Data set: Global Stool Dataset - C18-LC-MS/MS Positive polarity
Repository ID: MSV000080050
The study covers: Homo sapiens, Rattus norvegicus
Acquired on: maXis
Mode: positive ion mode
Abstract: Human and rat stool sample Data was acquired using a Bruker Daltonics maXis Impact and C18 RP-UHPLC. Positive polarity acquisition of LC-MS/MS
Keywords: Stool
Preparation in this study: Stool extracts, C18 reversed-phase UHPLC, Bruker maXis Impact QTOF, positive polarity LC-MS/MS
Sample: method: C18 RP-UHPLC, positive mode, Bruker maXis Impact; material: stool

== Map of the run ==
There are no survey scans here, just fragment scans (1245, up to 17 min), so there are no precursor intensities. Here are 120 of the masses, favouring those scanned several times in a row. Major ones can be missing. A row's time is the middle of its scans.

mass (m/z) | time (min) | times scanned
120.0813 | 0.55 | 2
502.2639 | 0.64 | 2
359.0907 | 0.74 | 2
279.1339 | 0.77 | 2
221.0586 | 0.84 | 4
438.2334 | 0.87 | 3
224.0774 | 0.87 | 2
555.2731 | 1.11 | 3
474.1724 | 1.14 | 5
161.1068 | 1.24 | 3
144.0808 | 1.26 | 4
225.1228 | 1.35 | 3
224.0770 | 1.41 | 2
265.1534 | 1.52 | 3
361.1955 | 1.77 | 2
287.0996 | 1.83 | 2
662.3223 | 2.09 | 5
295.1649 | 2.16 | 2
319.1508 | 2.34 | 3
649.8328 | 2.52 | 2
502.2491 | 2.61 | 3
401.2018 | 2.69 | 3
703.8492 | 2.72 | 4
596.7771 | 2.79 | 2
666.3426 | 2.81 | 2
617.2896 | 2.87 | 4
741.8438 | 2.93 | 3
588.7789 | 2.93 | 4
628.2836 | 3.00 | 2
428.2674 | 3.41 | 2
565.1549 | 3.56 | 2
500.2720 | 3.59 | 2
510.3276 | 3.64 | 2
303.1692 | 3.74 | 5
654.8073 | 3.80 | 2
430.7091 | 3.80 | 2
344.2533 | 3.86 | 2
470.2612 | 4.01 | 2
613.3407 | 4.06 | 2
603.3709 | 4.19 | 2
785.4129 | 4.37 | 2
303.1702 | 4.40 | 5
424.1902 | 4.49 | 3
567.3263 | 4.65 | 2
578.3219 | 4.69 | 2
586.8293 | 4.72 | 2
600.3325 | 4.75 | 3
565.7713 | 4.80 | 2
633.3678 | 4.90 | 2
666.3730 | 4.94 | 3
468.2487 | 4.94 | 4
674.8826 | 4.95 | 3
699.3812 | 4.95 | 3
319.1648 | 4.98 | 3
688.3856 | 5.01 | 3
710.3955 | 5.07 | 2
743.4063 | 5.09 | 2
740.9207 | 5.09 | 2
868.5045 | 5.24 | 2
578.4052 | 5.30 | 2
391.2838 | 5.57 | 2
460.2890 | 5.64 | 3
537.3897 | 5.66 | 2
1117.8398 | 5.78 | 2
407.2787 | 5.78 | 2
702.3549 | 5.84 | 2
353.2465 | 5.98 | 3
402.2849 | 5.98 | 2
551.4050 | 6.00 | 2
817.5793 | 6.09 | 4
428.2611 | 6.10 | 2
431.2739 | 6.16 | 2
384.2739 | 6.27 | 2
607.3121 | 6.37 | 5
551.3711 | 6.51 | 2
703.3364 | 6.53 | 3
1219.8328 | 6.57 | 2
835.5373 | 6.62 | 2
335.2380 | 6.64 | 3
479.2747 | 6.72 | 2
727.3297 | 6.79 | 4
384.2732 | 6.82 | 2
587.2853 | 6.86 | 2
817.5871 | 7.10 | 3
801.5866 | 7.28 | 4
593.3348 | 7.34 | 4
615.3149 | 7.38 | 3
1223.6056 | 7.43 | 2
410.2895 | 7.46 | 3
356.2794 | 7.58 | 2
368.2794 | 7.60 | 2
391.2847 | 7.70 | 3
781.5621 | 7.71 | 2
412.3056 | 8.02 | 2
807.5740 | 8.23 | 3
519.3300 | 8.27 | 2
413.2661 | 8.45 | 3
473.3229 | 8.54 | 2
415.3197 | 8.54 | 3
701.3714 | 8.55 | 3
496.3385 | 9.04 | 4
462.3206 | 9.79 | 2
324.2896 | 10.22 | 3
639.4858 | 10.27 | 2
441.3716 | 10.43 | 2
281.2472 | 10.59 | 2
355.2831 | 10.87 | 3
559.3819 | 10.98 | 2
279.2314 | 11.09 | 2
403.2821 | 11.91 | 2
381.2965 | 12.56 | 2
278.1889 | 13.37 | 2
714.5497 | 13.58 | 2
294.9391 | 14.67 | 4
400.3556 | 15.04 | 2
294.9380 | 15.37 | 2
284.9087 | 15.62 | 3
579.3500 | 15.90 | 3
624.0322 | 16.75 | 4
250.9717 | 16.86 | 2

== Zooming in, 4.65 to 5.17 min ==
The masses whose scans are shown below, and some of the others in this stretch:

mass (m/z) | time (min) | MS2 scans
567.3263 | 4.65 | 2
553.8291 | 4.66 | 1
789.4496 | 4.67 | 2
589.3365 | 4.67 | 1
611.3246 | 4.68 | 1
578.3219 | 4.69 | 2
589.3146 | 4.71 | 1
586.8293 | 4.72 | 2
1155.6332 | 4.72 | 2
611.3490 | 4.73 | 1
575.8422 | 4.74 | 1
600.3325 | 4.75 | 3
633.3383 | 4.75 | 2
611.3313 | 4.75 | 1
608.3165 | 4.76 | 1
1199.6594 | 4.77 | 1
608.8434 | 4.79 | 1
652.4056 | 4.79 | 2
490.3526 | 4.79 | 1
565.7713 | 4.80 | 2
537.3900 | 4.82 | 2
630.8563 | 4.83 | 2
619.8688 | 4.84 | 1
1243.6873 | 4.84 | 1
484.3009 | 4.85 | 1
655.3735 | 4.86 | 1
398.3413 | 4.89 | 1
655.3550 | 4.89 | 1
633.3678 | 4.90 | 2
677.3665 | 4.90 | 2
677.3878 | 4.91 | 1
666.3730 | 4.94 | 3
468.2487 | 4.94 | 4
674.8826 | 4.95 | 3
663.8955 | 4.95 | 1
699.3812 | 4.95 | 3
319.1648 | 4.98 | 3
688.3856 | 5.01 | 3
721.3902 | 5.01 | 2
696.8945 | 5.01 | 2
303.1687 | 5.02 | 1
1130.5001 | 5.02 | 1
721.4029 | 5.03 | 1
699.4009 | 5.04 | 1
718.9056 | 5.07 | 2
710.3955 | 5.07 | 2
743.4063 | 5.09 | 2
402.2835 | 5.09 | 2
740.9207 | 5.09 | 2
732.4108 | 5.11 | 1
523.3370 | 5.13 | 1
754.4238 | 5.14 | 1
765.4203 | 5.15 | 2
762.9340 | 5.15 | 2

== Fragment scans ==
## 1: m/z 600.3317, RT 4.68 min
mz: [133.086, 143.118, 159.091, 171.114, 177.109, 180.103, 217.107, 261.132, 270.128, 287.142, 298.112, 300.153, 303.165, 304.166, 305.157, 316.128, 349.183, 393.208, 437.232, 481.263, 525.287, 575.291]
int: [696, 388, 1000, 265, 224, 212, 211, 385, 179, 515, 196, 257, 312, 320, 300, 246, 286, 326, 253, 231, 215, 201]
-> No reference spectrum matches. No formula scored well. Small ions: 159.091 C10H11N2+.

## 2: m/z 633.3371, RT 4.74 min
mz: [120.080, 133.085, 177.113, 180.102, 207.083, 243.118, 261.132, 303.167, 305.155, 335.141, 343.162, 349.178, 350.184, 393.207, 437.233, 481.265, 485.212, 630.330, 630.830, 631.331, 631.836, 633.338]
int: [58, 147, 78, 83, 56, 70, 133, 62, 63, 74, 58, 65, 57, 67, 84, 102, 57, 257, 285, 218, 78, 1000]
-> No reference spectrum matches. No formula scored well. Small ions: 120.080 C8H10N+.

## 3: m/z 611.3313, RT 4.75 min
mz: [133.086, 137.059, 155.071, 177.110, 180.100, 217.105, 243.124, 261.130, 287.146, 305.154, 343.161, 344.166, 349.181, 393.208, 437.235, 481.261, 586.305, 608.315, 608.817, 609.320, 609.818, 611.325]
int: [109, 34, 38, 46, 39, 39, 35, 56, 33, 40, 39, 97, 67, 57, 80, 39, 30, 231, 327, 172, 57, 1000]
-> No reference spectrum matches. No formula scored well. Small ions: 155.071 C8H11O3+, 133.086 C6H13O3+.

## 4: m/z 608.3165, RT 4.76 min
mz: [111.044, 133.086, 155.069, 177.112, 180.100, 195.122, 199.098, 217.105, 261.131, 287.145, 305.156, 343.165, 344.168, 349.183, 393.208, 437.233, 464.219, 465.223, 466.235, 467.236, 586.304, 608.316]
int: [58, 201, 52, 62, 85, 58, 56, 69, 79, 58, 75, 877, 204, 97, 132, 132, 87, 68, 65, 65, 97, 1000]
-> Ion formula probably C33H43N4O7+. What was isolated is the M+1 isotope of that ion. (p = 0.72)

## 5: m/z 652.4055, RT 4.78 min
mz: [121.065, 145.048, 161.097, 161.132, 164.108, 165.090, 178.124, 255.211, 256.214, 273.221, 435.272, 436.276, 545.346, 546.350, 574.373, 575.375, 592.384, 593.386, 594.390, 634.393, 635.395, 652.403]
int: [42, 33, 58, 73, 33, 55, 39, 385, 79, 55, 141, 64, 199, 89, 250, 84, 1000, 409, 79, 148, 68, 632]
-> Ion C35H58NO10+, likely [M+H]+ of C35H57NO10; structure open. (p = 0.86).
Peaks: 121.065 C8H9O+; 161.097 C11H13O+; 161.132 C12H17+; 165.090 C10H13O2+; 255.211 C19H27+; 273.221 C19H29O+; 435.272 C25H39O6+; 545.346 C32H49O7+ loss of C3H9NO3; 574.373 C33H52NO7+ loss of C2H6O3; 592.384 C33H54NO8+ loss of C2H4O2; 634.393 C35H56NO9+ loss of H2O; 652.403 C35H58NO10+ (precursor)
Chance of each structure for C35H57NO10 [M+H]+: CC(=O)OC1CC(CO)CNC12OC1CC3C4CCC5CC(OC6OC(CO)C(O)C(O)C6O)CCC5(C)C4CCC3(C)C1C2C (in silico) 21%; something else 79%

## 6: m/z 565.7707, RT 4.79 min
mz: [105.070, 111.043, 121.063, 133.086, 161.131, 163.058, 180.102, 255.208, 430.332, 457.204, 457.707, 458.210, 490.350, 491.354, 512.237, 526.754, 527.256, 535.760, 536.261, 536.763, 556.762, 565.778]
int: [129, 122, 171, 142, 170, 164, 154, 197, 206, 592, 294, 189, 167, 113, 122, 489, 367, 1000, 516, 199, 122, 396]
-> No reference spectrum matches. No formula scored well. Losses from the precursor: CH2O to 535.760. Small ions: 133.086 C6H13O3+, 105.070 C8H9+.

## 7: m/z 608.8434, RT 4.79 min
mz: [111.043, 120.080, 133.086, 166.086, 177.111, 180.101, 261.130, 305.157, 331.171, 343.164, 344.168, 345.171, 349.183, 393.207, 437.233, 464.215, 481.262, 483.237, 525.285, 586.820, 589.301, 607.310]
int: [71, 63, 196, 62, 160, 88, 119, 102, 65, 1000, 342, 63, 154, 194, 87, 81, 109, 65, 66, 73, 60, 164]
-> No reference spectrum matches. No formula scored well. Small ions: 133.086 C6H13O3+, 120.080 C8H10N+.

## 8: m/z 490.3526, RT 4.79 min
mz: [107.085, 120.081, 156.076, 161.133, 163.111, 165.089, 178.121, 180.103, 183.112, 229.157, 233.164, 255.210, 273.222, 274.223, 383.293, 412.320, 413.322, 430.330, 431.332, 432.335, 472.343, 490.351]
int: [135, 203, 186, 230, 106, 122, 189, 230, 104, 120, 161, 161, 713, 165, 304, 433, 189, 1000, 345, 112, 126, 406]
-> Ion C29H48NO5+, likely [M+H]+ of C29H47NO5; structure open. (p = 0.89). Likely class: Steroids and steroid derivatives.
Peaks: 107.085 C8H11+; 120.081 C8H10N+; 161.133 C12H17+; 163.111 C11H15O+; 229.157 C16H21O+; 255.210 C19H27+; 273.222 C19H29O+; 383.293 C26H39O2+ loss of C3H9NO3; 412.320 C27H42NO2+ loss of C2H6O3; 430.330 C27H44NO3+ loss of C2H4O2; 472.343 C29H46NO4+ loss of H2O; 490.351 C29H48NO5+ (precursor)
Chance of each structure for C29H47NO5 [M+H]+: CC(=O)OC1CC(CO)CNC12OC1CC3C4CCC5CC(O)CCC5(C)C4CCC3(C)C1C2C (in silico) 15%; CC(=O)OC1CCC2(C)C(CCC3C2CCC2(C)C3CC3OC4(NCC(CO)CC4O)C(C)C32)C1 (in silico) 3%; something else 82%

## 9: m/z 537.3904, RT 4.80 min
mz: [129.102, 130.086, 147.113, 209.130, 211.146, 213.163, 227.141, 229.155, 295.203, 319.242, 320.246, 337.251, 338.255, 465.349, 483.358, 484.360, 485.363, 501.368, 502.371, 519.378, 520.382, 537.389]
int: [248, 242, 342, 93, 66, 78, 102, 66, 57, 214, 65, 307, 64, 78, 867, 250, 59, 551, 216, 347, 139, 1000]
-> [M+H]+, C30H52N2O6, C(CC(=O)NC(CCCCN)C(=O)O)C(C)C1CCC2C3C(O)CC4CC(O)CCC4(C)C3CC(O)C12C, Lys-CA [level 2].
Peaks: 129.102 C6H13N2O+; 130.086 C6H12NO2+; 147.113 C6H15N2O2+; 211.146 C16H19+; 213.163 C16H21+; 227.141 C16H19O+; 229.155 C11H21N2O3+; 295.203 C21H27O+; 465.349 C30H45N2O2+; 483.358 C30H47N2O3+ loss of 3 H2O; 501.368 C30H49N2O4+ loss of 2 H2O; 519.378 C30H51N2O5+ loss of H2O; 537.389 C30H53N2O6+ (precursor)

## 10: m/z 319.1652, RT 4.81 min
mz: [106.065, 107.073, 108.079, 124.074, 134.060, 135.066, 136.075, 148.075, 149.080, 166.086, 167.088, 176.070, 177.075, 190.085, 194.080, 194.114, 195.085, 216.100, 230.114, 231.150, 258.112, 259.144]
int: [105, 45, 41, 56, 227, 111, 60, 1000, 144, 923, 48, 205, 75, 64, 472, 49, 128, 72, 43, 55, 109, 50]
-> Ion C17H23N2O4+, likely [M+H]+ of C17H22N2O4; structure open. (p = 0.86).
Peaks: 106.065 C7H8N+; 124.074 C7H10NO+ loss of C10H13NO3; 134.060 C8H8NO+ loss of C9H15NO3; 135.066 C8H9NO+•; 136.075 C8H10NO+ loss of C9H13NO3; 148.075 C9H10NO+ loss of C8H13NO3; 166.086 C9H12NO2+ loss of C8H11NO2; 176.070 C10H10NO2+ loss of C7H13NO2; 190.085 C11H12NO2+ loss of C6H11NO2; 194.080 C10H12NO3+ loss of C7H11NO; 216.100 C13H14NO2+ loss of C4H9NO2; 231.150 C14H19N2O+ loss of C3H4O3; 258.112 C15H16NO3+ loss of C2H7NO; 259.144 C15H19N2O2+ loss of C2H4O2

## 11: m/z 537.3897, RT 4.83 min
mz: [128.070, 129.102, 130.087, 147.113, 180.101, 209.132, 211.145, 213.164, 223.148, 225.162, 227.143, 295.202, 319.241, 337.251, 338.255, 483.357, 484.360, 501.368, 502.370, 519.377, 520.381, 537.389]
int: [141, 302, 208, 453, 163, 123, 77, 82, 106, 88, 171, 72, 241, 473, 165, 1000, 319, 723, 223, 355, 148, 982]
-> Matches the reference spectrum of Lys-CA. Formula C30H52N2O6, ion [M+H]+, structure C1CC2C3C(O)CC4CC(O)CCC4(C)C3CC(O)C2(C)C1C(C)CCC(=O)NC(CCCCN)C(=O)O.
Peaks: 128.070 C6H10NO2+; 129.102 C6H13N2O+; 130.087 C6H12NO2+; 147.113 C6H15N2O2+; 209.132 C16H17+; 213.164 C16H21+; 223.148 C17H19+; 225.162 C17H21+; 227.143 C16H19O+; 295.202 C16H27N2O3+; 483.357 C30H47N2O3+ loss of 3 H2O; 501.368 C30H49N2O4+ loss of 2 H2O; 519.377 C30H51N2O5+ loss of H2O; 537.389 C30H53N2O6+ (precursor)

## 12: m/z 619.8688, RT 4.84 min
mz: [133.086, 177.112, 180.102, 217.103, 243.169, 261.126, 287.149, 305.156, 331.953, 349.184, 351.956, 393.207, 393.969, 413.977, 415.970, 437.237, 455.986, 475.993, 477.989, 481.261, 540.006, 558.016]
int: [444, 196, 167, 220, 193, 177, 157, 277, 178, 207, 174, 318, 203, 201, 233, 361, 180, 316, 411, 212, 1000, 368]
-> Likely inorganic or metal-containing ion. This scan alone may not settle the call. (p = 0.78)

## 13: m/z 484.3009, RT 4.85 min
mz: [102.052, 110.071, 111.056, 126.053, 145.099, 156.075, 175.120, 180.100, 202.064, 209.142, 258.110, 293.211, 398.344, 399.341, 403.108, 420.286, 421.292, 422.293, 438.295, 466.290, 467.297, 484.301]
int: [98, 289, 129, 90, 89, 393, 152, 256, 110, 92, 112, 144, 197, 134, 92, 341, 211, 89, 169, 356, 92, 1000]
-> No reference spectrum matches. No formula scored well. Losses from the precursor: H2O to 466.290, CH2O2 to 438.295, CH2O2 + H2O to 420.286.

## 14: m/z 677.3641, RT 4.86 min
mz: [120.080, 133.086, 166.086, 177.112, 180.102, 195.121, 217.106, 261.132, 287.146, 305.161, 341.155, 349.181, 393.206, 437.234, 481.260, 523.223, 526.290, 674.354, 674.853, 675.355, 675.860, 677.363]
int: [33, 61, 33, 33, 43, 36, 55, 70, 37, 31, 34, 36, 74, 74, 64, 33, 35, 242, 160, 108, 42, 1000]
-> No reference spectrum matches. No formula scored well. Small ions: 133.086 C6H13O3+, 120.080 C8H10N+.

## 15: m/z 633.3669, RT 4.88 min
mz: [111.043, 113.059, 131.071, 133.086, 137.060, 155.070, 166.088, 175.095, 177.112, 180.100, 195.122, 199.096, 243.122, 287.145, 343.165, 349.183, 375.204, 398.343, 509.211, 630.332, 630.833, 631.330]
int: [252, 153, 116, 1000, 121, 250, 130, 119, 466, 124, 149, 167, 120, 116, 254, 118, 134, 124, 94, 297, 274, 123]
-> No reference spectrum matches. No formula scored well. Small ions: 133.086 C6H13O3+, 131.071 C6H11O3+.

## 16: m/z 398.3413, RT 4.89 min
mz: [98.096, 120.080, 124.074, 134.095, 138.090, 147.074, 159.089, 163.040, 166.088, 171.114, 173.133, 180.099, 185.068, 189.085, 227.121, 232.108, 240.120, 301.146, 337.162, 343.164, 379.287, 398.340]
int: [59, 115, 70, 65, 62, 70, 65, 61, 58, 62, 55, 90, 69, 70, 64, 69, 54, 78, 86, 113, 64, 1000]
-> Ion formula probably C27H44NO+.

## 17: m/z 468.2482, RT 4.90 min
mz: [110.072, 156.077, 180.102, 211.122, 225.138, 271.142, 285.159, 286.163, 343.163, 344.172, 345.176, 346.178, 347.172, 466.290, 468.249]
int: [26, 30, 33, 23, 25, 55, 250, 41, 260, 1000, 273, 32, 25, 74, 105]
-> Ion formula probably C26H34N3O5+. The call may need more than this one scan. (p = 0.53).
Peaks: 271.142 C16H19N2O2+ loss of C10H15NO3; 285.159 C17H21N2O2+ loss of C9H13NO3; 343.163 C19H23N2O4+ loss of C7H11NO; 344.172 C19H24N2O4+•; 468.249 C26H34N3O5+ (precursor)

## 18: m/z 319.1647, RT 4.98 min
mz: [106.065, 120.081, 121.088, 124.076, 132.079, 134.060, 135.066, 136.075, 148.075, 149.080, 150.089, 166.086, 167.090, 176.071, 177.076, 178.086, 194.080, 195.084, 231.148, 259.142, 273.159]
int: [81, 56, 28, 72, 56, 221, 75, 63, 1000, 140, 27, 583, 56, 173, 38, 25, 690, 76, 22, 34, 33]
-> Ion formula C17H23N2O4+; adduct and structure open. (p = 0.99).
Peaks: 106.065 C7H8N+; 120.081 C8H10N+ loss of C9H13NO4; 124.076 C7H10NO+ loss of C10H13NO3; 132.079 C9H10N+ loss of C8H13NO4; 134.060 C8H8NO+ loss of C9H15NO3; 136.075 C8H10NO+ loss of C9H13NO3; 148.075 C9H10NO+ loss of C8H13NO3; 166.086 C9H12NO2+ loss of C8H11NO2; 176.071 C10H10NO2+ loss of C7H13NO2; 194.080 C10H12NO3+ loss of C7H11NO

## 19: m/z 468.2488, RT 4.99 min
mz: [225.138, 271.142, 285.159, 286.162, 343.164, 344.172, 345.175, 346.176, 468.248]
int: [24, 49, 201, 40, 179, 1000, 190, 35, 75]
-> Ion formula C26H34N3O5+; adduct and structure open. May be an in-source fragment. (p = 0.91).
Peaks: 271.142 C16H19N2O2+ loss of C10H15NO3; 285.159 C17H21N2O2+ loss of C9H13NO3; 343.164 C19H23N2O4+ loss of C7H11NO; 344.172 C19H24N2O4+•; 468.248 C26H34N3O5+ (precursor)

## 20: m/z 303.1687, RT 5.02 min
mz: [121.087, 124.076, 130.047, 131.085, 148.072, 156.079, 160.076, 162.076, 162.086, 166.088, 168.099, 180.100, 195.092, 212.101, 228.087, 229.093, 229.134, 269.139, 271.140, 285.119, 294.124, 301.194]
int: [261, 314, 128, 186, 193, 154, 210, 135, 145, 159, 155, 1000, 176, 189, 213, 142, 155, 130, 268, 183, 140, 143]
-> Ion formula probably C17H23N2O3+. This scan alone may not settle the call.

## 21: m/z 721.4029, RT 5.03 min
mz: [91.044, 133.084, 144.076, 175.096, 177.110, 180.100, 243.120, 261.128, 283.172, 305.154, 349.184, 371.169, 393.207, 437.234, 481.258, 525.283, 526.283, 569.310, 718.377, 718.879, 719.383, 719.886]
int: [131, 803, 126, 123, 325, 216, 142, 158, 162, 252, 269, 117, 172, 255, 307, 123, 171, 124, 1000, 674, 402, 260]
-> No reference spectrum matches. No formula scored well.

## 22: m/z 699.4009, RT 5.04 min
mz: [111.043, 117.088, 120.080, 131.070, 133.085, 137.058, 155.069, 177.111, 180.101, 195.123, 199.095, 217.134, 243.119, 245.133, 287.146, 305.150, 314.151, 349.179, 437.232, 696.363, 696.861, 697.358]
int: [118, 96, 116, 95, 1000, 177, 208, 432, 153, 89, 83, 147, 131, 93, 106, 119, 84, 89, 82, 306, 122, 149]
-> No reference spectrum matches. No formula scored well. Small ions: 120.080 C8H10N+.

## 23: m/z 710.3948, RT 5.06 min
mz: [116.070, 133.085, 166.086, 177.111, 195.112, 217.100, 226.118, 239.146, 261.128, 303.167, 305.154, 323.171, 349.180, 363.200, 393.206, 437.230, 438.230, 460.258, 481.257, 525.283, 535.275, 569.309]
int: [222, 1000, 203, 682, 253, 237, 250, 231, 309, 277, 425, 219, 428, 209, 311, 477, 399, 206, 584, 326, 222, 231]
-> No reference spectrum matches. No formula scored well. Small ions: 116.070 C5H10NO2+.

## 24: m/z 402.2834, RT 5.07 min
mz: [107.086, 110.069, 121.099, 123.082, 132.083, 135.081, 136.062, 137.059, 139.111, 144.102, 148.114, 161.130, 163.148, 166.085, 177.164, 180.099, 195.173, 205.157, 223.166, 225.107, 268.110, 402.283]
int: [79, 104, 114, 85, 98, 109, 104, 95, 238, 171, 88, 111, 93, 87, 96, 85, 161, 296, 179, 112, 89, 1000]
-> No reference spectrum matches. No formula scored well. Small ions: 163.148 C12H19+, 135.081 C9H11O+, 107.086 C8H11+.

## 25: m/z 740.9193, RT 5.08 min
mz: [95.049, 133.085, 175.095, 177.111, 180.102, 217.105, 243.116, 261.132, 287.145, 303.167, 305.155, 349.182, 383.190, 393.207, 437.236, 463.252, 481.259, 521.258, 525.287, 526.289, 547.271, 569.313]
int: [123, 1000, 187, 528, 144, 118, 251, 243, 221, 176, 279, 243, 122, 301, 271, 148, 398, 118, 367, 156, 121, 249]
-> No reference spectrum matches. No formula scored well.

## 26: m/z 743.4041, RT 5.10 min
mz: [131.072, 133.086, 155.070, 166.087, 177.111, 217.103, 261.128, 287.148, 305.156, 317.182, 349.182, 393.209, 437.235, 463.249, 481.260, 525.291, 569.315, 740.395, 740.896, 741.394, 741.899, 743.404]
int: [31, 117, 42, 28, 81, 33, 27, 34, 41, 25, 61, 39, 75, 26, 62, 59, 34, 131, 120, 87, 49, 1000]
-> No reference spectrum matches. No formula scored well. Small ions: 133.086 C6H13O3+.

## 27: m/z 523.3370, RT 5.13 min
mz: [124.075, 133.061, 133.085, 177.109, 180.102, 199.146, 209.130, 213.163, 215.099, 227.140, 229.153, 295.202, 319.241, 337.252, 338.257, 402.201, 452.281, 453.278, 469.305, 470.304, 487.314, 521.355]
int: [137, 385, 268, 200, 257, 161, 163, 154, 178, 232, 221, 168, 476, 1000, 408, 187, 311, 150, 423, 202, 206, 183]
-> Ion formula C28H47N2O7+; adduct and structure open. (p = 0.99). Likely class: Steroids and steroid derivatives.
Peaks: 124.075 C7H10NO+; 133.061 C4H9N2O3+; 180.102 C10H14NO2+; 213.163 C16H21+; 229.153 C11H21N2O3+; 295.202 C16H27N2O3+; 452.281 C28H38NO4+; 469.305 C28H41N2O4+ loss of 3 H2O; 487.314 C28H43N2O5+ loss of 2 H2O

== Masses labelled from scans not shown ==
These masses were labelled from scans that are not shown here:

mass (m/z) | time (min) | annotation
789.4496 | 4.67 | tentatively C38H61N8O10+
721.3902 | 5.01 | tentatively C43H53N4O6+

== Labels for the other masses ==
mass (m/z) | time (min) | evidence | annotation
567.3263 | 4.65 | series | likely a PEG-type polymer or detergent, in a series with steps of C2H4O
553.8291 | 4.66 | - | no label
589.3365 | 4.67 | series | likely a PEG-type polymer or detergent, in a series with steps of C2H4O
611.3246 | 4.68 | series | likely a PEG-type polymer or detergent, in a series with steps of C2H4O
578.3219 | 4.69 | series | likely a PEG-type polymer or detergent, in a series with steps of C2H4O
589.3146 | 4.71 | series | likely a PEG-type polymer or detergent, in a series with steps of C2H4O
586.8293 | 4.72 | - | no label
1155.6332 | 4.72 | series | likely a PEG-type polymer or detergent, in a series with steps of C2H4O
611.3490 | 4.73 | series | likely a PEG-type polymer or detergent, in a series with steps of C2H4O
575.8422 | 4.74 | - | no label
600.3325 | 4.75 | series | likely a PEG-type polymer or detergent, in a series with steps of C2H4O
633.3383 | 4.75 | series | likely a PEG-type polymer or detergent, in a series with steps of C2H4O
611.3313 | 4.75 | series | likely a PEG-type polymer or detergent, in a series with steps of C2H4O
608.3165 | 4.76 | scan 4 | perhaps an isotope peak of C33H43N4O7+
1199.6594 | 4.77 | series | likely a PEG-type polymer or detergent, in a series with steps of C2H4O
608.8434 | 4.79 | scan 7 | no label
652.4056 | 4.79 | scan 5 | probably C35H57NO10 [M+H]+
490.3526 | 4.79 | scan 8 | probably C29H47NO5 [M+H]+
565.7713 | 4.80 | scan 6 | no label
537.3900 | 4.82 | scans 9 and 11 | putatively Lys-CA, C30H52N2O6 [M+H]+
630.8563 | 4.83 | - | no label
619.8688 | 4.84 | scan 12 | probably an inorganic or metal-containing ion
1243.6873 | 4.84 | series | likely a PEG-type polymer or detergent, in a series with steps of C2H4O
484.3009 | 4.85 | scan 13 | no label
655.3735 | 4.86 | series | likely a PEG-type polymer or detergent, in a series with steps of C2H4O
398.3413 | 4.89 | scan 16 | tentatively C27H44NO+
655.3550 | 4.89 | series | likely a PEG-type polymer or detergent, in a series with steps of C2H4O
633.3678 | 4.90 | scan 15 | no label
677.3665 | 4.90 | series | likely a PEG-type polymer or detergent, in a series with steps of C2H4O
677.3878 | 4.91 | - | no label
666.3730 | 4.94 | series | likely a PEG-type polymer or detergent, in a series with steps of C2H4O
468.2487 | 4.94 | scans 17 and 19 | tentatively C26H34N3O5+
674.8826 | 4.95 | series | likely a PEG-type polymer or detergent, in a series with steps of C2H4O
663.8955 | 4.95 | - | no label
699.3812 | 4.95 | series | likely a PEG-type polymer or detergent, in a series with steps of C2H4O
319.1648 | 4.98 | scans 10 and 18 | probably C17H22N2O4 [M+H]+
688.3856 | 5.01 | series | likely a PEG-type polymer or detergent, in a series with steps of C2H4O
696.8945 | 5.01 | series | likely a PEG-type polymer or detergent, in a series with steps of C2H4O
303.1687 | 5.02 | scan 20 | tentatively C17H23N2O3+
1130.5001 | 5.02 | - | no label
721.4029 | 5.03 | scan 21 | no label
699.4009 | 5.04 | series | likely a PEG-type polymer or detergent, in a series with steps of C2H4O
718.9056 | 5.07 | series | likely a PEG-type polymer or detergent, in a series with steps of C2H4O
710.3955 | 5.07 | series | likely a PEG-type polymer or detergent, in a series with steps of C2H4O
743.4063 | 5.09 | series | likely a PEG-type polymer or detergent, in a series with steps of C2H4O
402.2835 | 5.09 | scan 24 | no label
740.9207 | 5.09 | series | likely a PEG-type polymer or detergent, in a series with steps of C2H4O
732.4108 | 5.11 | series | likely a PEG-type polymer or detergent, in a series with steps of C2H4O
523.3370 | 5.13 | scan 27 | C28H47N2O7+
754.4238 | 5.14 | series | likely a PEG-type polymer or detergent, in a series with steps of C2H4O
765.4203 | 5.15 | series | likely a PEG-type polymer or detergent, in a series with steps of C2H4O
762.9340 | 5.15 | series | likely a PEG-type polymer or detergent, in a series with steps of C2H4O